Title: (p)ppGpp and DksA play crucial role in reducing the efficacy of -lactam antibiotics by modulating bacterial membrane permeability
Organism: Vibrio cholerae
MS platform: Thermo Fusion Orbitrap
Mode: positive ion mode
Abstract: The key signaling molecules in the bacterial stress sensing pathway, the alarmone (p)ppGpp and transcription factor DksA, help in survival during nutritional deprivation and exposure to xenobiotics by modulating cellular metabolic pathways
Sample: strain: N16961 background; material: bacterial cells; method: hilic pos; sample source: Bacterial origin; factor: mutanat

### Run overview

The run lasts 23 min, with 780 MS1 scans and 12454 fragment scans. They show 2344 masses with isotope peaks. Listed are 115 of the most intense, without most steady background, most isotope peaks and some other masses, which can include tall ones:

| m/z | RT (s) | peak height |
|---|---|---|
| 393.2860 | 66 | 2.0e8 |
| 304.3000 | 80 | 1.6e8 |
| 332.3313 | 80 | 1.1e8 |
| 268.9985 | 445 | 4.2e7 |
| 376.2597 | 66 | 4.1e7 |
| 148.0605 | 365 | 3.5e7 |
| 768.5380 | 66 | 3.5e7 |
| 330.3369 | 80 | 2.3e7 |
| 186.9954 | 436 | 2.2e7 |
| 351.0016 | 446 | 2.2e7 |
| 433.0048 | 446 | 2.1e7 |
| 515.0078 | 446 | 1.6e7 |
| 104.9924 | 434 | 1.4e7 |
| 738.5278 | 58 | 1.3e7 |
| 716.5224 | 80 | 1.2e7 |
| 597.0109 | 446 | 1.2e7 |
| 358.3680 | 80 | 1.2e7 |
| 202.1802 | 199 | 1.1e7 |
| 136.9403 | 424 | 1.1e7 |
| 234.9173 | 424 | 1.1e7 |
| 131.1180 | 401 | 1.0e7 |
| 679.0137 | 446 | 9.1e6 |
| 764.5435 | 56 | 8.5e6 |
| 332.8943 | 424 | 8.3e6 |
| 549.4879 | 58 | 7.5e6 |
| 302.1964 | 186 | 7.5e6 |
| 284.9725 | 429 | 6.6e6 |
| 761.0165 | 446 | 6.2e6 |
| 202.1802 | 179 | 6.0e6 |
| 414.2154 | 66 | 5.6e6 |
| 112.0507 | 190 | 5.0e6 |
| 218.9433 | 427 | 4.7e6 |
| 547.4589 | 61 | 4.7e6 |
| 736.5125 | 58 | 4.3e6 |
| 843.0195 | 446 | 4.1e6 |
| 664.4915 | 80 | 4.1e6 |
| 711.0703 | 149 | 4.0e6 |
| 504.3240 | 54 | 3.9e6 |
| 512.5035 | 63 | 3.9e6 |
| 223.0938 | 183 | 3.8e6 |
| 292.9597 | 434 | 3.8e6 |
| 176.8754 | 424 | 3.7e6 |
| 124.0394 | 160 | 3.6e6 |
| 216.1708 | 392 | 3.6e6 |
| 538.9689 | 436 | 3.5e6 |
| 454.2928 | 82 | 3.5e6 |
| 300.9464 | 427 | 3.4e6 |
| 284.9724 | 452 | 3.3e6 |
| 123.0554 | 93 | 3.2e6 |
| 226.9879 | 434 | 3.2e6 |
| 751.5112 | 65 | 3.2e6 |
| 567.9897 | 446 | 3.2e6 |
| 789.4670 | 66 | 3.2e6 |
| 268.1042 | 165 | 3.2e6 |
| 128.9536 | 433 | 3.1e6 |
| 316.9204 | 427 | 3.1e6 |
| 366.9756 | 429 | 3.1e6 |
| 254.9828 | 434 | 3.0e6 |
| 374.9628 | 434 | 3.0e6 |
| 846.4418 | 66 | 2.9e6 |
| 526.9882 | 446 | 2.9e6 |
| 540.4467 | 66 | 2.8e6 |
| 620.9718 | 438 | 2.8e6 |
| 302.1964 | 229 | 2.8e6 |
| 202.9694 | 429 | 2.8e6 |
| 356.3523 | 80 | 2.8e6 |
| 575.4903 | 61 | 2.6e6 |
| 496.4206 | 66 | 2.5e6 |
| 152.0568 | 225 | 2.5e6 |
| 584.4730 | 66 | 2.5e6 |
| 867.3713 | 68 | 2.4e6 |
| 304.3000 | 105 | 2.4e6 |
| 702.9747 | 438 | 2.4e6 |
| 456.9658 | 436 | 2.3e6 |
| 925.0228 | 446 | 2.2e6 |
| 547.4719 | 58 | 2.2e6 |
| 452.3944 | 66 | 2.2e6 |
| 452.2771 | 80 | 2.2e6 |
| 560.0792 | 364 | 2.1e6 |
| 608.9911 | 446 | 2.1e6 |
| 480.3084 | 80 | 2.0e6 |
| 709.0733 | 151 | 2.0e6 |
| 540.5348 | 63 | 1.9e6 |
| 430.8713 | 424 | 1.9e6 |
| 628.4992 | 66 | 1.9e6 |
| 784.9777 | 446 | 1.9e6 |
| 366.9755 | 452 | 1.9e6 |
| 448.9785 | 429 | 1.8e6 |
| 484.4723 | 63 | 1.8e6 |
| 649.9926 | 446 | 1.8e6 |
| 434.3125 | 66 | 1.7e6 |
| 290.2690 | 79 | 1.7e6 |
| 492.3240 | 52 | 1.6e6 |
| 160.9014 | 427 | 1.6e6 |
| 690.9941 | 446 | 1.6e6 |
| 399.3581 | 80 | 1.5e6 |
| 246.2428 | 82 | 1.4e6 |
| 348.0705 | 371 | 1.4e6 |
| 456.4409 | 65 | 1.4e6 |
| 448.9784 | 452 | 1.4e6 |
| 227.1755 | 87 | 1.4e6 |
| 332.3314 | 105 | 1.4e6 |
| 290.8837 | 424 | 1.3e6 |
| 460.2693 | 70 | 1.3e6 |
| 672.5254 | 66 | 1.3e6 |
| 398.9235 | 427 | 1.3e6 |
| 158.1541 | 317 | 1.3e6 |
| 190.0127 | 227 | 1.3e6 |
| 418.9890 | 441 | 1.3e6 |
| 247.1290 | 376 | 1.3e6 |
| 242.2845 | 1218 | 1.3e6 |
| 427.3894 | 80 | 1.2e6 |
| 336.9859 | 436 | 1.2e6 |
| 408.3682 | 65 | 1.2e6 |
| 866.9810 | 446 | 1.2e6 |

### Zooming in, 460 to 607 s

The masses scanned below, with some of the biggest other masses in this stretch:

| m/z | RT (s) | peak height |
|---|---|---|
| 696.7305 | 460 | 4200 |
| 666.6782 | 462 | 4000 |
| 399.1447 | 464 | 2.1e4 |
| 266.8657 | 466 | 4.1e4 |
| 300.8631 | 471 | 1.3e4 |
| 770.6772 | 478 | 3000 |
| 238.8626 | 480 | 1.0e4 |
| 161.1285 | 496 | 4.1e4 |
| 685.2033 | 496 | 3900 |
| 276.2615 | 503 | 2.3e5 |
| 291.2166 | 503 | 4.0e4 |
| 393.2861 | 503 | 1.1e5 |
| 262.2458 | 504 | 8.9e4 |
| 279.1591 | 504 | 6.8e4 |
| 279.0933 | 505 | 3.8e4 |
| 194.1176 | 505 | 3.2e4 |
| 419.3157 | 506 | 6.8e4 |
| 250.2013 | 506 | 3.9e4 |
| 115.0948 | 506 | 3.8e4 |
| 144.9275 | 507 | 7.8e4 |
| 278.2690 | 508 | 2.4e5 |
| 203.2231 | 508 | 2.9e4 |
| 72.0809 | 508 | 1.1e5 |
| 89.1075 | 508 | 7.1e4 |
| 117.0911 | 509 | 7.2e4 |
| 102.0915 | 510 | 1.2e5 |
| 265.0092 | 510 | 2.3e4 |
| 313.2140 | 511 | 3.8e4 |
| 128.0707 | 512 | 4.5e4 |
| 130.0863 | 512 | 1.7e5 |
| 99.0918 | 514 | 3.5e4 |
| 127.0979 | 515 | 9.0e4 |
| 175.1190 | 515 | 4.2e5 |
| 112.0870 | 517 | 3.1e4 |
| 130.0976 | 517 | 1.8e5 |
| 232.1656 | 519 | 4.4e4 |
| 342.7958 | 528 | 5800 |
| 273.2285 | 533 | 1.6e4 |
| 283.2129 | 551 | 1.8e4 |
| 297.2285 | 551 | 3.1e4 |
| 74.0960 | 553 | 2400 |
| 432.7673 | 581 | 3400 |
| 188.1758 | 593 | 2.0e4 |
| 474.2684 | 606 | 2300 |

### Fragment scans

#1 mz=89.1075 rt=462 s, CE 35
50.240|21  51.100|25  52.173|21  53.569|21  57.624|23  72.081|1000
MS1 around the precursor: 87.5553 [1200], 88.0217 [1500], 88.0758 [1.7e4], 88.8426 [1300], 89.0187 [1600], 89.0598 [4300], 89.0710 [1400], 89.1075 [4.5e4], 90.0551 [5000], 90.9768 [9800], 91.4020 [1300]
Likely Putrescine, NCCCCN (C4H12N2, [M+H]+). A better scan would help confirm this.
Peak formulas, by exact mass:
- m/z 72.081 C4H10N+ (loss of NH3)
Ranked candidates for C4H12N2 [M+H]+:
- Putrescine, NCCCCN 89%
- not listed 11%

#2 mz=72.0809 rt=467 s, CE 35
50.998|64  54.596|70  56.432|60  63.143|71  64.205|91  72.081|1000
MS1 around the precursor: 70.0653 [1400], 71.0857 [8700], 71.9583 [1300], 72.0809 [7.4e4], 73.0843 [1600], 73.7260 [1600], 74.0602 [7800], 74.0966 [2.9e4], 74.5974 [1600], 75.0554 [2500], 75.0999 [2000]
Appears at about the same time as scan 1, and the two masses fit one molecule, C4H12N2, as [M+H]+ there and [M+H-NH3]+ here. That would make the ion C4H10N+.

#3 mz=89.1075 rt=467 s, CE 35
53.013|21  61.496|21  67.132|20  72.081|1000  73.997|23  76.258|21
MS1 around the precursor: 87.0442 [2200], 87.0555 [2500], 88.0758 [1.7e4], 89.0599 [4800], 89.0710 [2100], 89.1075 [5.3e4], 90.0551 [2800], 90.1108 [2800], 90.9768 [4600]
Ion C4H13N2+, likely [M+H]+ of C4H12N2; structure open. A better scan would help confirm this.
Peak formulas, by exact mass:
- m/z 72.081 C4H10N+ (loss of NH3)
Ranked candidates for C4H12N2 [M+H]+:
- Putrescine, NCCCCN 33%
- 1,1-Dimethylethylenediamine, CN(C)CCN 5%
- N-Ethylethylenediamine, CCNCCN 5%
- not listed 57%

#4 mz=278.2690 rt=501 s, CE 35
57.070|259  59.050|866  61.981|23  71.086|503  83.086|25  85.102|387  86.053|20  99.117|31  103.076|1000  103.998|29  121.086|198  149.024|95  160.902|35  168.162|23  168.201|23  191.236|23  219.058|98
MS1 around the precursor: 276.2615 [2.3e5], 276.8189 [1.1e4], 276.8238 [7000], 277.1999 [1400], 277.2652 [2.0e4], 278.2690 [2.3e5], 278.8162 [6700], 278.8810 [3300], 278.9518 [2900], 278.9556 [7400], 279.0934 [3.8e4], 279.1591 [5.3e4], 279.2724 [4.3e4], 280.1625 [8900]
Tentatively 1-[2-(2-methoxyethoxy)ethoxy]decane, CCCCCCCCCCOCCOCCOC or a related isomer (C15H32O3, [M+NH4]+).
Peak formulas, by exact mass:
- m/z 57.070 C4H9+
- m/z 59.050 C3H7O+
- m/z 71.086 C5H11+
- m/z 85.102 C6H13+
- m/z 103.076 C5H11O2+
- m/z 121.086 C5H13O3+ (loss of C10H23N)

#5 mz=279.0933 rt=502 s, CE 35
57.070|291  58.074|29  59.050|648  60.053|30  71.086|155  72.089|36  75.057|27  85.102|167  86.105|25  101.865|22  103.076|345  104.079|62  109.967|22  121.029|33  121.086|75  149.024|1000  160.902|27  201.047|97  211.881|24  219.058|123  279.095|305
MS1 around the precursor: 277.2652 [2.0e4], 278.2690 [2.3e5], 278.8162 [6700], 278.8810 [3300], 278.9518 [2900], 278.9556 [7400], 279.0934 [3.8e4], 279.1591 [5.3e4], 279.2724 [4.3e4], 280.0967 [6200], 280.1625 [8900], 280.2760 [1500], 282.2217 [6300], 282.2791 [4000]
Ion formula probably C18H16OP+. The spectrum may be mixed.

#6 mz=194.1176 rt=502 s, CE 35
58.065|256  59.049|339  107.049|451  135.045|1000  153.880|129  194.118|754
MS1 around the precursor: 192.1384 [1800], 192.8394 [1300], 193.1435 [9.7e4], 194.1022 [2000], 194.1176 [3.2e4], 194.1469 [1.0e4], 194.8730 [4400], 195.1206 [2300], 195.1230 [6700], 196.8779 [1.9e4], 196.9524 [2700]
Ion C11H16NO2+, likely [M+H]+ of C11H15NO2; structure open.
Peak formulas, by exact mass:
- m/z 58.065 C3H8N+ (loss of C8H8O2)
- m/z 59.049 C3H7O+ (loss of C8H9NO)
- m/z 107.049 C7H7O+ (loss of C4H9NO)
- m/z 135.045 C8H7O2+ (loss of C3H9N)
- m/z 194.118 C11H16NO2+ precursor

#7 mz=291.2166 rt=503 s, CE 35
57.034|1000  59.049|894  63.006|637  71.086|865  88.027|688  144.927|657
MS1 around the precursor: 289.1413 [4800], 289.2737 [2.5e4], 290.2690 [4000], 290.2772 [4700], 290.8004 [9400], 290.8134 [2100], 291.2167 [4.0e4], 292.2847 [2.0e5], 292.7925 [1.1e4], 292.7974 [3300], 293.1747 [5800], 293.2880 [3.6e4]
Ion C15H31O5+, likely [M+H]+ of C15H30O5; structure open.
Peak formulas, by exact mass:
- m/z 57.034 C3H5O+
- m/z 59.049 C3H7O+
- m/z 71.086 C5H11+

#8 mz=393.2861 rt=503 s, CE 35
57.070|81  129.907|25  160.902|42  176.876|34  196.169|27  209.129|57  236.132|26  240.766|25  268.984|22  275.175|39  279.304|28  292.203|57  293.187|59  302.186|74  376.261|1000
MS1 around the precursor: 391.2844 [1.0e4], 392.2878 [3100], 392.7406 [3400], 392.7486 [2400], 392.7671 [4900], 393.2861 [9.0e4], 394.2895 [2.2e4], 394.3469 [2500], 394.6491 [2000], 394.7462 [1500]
Tentatively CC(C)(C)C(=O)Nc1cc(NC(=O)C(C)(C)C)cc(NC(=O)C(C)(C)C)c1 (C21H33N3O3, [M+NH4]+). Class: Benzene and substituted derivatives.
Peak formulas, by exact mass:
- m/z 57.070 C4H9+
- m/z 209.129 C11H17N2O2+ (loss of C10H20N2O)
- m/z 292.203 C16H26N3O2+ (loss of C5H11NO)
- m/z 293.187 C16H25N2O3+ (loss of C5H12N2)
- m/z 376.261 C21H34N3O3+ (loss of NH3)
Ranked candidates for C21H33N3O3 [M+NH4]+:
- CC(C)(C)C(=O)Nc1cc(NC(=O)C(C)(C)C)cc(NC(=O)C(C)(C)C)c1 63%
- N-[3,5-bis(2-methylbutanoylamino)phenyl]-2-methylbutanamide, CCC(C)C(=O)Nc1cc(NC(=O)C(C)CC)cc(NC(=O)C(C)CC)c1 5%
- not listed 32%

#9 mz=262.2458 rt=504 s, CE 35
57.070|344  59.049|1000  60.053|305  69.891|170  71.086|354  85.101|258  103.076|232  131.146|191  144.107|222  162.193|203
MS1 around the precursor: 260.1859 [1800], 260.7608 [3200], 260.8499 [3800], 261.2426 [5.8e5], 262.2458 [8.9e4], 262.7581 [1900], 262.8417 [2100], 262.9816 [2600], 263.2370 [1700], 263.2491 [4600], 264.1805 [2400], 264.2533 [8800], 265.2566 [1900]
Ion C15H33O3+, likely [M+H]+ of C15H32O3; structure open. Class: Organooxygen compounds. What was isolated is the M+1 isotope of that ion.

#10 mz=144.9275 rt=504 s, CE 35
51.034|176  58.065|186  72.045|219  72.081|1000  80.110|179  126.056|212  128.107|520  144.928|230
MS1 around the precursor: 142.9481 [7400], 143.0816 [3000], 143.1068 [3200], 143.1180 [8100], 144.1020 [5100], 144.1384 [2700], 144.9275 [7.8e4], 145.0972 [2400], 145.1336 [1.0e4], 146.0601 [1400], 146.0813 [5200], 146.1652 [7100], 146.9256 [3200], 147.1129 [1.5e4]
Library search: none. Formula: undetermined.

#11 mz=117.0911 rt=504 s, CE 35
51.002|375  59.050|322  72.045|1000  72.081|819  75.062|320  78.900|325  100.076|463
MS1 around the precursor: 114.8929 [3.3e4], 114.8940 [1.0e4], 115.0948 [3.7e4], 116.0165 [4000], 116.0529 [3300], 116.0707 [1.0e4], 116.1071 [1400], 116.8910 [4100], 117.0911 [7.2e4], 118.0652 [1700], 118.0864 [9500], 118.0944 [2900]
Ion C6H13O2+, likely [M+H]+ of C6H12O2; structure open. Some main peaks are unassigned, so the spectrum may be mixed.

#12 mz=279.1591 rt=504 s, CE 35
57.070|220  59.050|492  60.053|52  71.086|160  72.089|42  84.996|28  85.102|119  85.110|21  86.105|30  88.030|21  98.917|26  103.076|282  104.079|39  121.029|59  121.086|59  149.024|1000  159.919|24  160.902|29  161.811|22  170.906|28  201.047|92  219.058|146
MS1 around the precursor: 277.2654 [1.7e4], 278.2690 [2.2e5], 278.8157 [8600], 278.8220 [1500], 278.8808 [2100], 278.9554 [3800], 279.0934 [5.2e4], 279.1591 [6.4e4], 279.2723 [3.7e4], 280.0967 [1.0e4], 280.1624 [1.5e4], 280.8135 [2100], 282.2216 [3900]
Ion C16H23O4+, likely [M+H]+ of C16H22O4; structure open. Class: Benzene and substituted derivatives. The spectrum may be mixed.
Peak formulas, by exact mass:
- m/z 57.070 C4H9+
- m/z 59.050 C3H7O+
- m/z 71.086 C5H11+
- m/z 85.102 C6H13+ (loss of C10H10O4)
- m/z 103.076 C5H11O2+ (loss of C11H12O2)
- m/z 121.029 C7H5O2+ (loss of C9H18O2)
- m/z 121.086 C5H13O3+ (loss of C11H10O)
- m/z 149.024 C8H5O3+ (loss of C8H18O)
Ranked candidates for C16H22O4 [M+H]+:
- Octyl hydrogen phthalate, CCCCCCCCOC(=O)c1ccccc1C(=O)O 16%
- Diisobutyl phthalate, CC(C)COC(=O)c1ccccc1C(=O)OCC(C)C 8%
- Dibutyl phthalate, CCCCOC(=O)c1ccccc1C(=O)OCCCC 6%
- not listed 70%

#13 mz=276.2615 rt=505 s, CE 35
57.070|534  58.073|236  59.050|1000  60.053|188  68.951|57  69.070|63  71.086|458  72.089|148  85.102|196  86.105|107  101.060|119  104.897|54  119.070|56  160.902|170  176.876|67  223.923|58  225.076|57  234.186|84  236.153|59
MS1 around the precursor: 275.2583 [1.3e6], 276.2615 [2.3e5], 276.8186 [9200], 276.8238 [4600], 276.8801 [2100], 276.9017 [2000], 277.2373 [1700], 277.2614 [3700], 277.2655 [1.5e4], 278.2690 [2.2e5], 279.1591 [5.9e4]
Ion C16H35O3+, likely [M+H]+ of C16H34O3; structure open. What was isolated is the M+1 isotope of that ion.

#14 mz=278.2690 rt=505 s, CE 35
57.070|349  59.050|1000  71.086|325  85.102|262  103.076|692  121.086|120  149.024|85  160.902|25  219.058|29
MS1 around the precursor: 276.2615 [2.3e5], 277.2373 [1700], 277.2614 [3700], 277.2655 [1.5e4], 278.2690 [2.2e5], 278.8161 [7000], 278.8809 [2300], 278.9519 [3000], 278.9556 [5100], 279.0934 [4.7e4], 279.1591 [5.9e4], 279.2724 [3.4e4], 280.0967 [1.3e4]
Tentatively 1-[2-(2-methoxyethoxy)ethoxy]decane, CCCCCCCCCCOCCOCCOC or a related isomer (C15H32O3, [M+NH4]+).
Peak formulas, by exact mass:
- m/z 57.070 C4H9+
- m/z 59.050 C3H7O+
- m/z 71.086 C5H11+
- m/z 85.102 C6H13+
- m/z 103.076 C5H11O2+
- m/z 121.086 C5H13O3+ (loss of C10H23N)

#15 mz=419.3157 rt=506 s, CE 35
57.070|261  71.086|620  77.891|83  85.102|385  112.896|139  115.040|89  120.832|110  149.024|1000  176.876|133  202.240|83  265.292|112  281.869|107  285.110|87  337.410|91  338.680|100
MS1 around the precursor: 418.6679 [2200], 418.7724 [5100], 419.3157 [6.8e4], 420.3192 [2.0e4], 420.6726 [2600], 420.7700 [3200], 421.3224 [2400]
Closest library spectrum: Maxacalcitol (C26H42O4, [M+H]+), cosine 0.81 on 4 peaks; too weak to name it. Formula candidates: C26H43O4+ 0.86. If right, neutral C26H42O4, [M+H]+. If C26H43O4+: assigned product ions: 265.292 C19H37+, 149.024 C8H5O3+, 115.040 C5H7O3+, 85.102 C6H13+, 71.086 C5H11+, 57.070 C4H9+.

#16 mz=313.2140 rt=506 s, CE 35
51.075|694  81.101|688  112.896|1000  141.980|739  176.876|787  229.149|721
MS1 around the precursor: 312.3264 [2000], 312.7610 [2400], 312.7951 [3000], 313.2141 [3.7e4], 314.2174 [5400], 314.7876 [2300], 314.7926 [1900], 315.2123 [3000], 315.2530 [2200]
Composition C16H34KO3+; not identified further. This ion alone may not settle the call. Some main peaks are unassigned, so the spectrum may be mixed.

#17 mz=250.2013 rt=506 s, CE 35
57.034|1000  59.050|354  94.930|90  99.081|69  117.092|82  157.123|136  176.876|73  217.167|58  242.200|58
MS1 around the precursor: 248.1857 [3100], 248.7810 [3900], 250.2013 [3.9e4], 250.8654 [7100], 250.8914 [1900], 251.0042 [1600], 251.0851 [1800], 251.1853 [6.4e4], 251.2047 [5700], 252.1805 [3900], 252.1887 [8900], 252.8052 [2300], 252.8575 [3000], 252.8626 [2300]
Ion formula probably C12H28NO4+.
Peak formulas, by exact mass:
- m/z 57.034 C3H5O+
- m/z 59.050 C3H7O+ (loss of C9H21NO3)
- m/z 99.081 C6H11O+
- m/z 117.092 C6H13O2+ (loss of C6H15NO2)
- m/z 157.123 C9H17O2+
Ranked candidates for C12H24O4 [M+NH4]+:
- C=CCOCC(C)OCC(C)OCC(C)O 31%
- 2-[2-(2-prop-2-enoxypropoxy)propoxy]propan-1-ol, C=CCOC(C)COC(C)COC(C)CO 5%
- not listed 64%

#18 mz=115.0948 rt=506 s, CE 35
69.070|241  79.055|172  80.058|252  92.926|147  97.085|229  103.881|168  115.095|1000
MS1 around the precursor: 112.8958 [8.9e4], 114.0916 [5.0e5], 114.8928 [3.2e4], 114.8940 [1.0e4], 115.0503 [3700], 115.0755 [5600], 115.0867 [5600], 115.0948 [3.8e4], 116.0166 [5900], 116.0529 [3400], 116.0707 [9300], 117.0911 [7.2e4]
Composition C6H12NO+; not identified further. What was isolated is the M+1 isotope of that ion. The spectrum may be mixed.

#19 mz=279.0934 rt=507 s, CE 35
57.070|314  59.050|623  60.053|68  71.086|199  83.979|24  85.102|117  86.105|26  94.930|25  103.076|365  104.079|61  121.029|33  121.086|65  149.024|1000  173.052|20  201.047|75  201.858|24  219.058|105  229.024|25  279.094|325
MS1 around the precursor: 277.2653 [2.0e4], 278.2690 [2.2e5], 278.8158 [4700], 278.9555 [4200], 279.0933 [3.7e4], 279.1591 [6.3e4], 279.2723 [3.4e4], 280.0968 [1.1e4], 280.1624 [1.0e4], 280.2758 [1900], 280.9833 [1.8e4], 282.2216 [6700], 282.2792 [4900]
Ion formula probably C18H16OP+. The spectrum may be mixed.

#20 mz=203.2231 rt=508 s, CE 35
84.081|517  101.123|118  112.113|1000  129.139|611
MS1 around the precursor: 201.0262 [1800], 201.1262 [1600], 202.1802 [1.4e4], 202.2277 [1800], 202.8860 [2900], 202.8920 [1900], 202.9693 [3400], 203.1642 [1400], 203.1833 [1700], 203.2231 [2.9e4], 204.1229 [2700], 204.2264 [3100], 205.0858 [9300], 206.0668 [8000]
Composition C10H27N4+; not identified further. Class: Organonitrogen compounds.
Peak formulas, by exact mass:
- m/z 84.081 C5H10N+
- m/z 129.139 C7H17N2+ (loss of C3H10N2)

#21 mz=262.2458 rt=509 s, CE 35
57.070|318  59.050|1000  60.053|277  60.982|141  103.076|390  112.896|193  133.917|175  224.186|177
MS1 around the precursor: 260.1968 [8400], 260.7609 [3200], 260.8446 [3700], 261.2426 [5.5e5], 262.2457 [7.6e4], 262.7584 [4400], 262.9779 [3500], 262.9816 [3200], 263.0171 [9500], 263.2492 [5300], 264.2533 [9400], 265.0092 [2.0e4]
Ion C15H33O3+, likely [M+H]+ of C15H32O3; structure open. What was isolated is the M+1 isotope of that ion.

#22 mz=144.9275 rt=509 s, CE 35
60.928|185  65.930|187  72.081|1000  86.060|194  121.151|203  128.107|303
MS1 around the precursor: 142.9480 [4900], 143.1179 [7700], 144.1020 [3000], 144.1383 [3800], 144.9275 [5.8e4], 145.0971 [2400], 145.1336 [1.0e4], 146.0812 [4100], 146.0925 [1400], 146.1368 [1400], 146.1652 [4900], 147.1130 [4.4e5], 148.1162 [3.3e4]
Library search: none. Formula: undetermined.

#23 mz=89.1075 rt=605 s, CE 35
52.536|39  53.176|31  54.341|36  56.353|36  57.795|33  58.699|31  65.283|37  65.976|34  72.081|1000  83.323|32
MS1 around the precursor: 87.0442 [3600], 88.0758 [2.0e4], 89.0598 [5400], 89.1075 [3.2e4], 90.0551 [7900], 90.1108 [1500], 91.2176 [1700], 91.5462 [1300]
Ion C4H13N2+, likely [M+H]+ of C4H12N2; structure open. Class: Organonitrogen compounds. A better scan would help confirm this.
Peak formulas, by exact mass:
- m/z 72.081 C4H10N+ (loss of NH3)
Ranked candidates for C4H12N2 [M+H]+:
- Putrescine, NCCCCN 32%
- 1,1-Dimethylethylenediamine, CN(C)CCN 5%
- N-Ethylethylenediamine, CCNCCN 4%
- not listed 59%

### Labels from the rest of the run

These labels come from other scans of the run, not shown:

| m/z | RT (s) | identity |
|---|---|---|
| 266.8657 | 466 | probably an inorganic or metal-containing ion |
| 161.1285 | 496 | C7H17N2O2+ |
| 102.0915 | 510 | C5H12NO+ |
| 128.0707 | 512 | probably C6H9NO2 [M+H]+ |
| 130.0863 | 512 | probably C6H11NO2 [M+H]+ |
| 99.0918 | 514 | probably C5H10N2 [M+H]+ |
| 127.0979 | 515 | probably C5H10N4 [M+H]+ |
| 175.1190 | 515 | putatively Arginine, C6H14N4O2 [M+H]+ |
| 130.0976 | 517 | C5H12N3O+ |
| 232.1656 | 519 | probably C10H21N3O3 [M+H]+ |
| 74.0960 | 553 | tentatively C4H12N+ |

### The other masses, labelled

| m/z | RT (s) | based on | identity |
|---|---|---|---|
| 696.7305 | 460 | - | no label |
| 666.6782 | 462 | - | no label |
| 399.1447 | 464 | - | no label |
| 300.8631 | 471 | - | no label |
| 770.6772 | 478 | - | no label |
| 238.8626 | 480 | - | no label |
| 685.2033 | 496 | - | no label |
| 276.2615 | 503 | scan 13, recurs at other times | perhaps an isotope peak of C16H35O3+ (perhaps background, or a peak's tail) |
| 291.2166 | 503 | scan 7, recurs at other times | probably C15H30O5 [M+H]+ (perhaps background, or a peak's tail) |
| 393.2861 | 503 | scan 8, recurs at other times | tentatively CC(C)(C)C(=O)Nc1cc(NC(=O)C(C)(C)C)cc(NC(=O)C(C)(C)C)c1, C21H33N3O3 [M+NH4]+, usually a lab contaminant (perhaps background, or a peak's tail) |
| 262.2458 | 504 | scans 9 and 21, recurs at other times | perhaps an isotope peak of C15H33O3+ (perhaps background, or a peak's tail) |
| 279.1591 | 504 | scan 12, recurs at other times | probably C16H22O4 [M+H]+ (the spectrum may be mixed) (perhaps background, or a peak's tail) |
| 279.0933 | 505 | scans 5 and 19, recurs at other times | tentatively C18H16OP+ (the spectrum may be mixed) (perhaps background, or a peak's tail) |
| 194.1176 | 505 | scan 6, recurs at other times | probably C11H15NO2 [M+H]+ (perhaps background, or a peak's tail) |
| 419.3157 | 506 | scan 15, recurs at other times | no label (perhaps background, or a peak's tail) |
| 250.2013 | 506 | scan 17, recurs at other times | tentatively C12H28NO4+ (perhaps background, or a peak's tail) |
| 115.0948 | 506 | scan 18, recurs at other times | perhaps an isotope peak of C6H12NO+ (perhaps background, or a peak's tail) |
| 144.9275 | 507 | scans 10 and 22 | no label |
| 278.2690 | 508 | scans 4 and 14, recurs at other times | tentatively 1-[2-(2-methoxyethoxy)ethoxy]decane or an isomer, C15H32O3 [M+NH4]+, usually a lab contaminant (perhaps background, or a peak's tail) |
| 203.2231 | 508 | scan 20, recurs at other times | C10H27N4+ (perhaps background, or a peak's tail) |
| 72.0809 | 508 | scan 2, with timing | probably [M+H-NH3]+ of the molecule that gives 89.1075 (likely Putrescine) |
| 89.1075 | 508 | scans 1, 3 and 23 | likely Putrescine, C4H12N2 [M+H]+ |
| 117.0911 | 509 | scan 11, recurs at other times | probably C6H12O2 [M+H]+ (the spectrum may be mixed) (perhaps background, or a peak's tail) |
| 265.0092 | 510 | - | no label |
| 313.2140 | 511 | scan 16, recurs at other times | probably C16H34KO3+ (the spectrum may be mixed) (perhaps background, or a peak's tail) |
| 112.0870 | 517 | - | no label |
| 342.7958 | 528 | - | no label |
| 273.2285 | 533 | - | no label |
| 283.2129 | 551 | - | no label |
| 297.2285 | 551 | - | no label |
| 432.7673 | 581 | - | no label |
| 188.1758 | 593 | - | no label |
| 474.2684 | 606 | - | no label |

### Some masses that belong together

- At 508 s, 2 masses probably come from one molecule, likely Putrescine (C4H12N2): 89.1075 [M+H]+ and 72.0809 [M+H-NH3]+.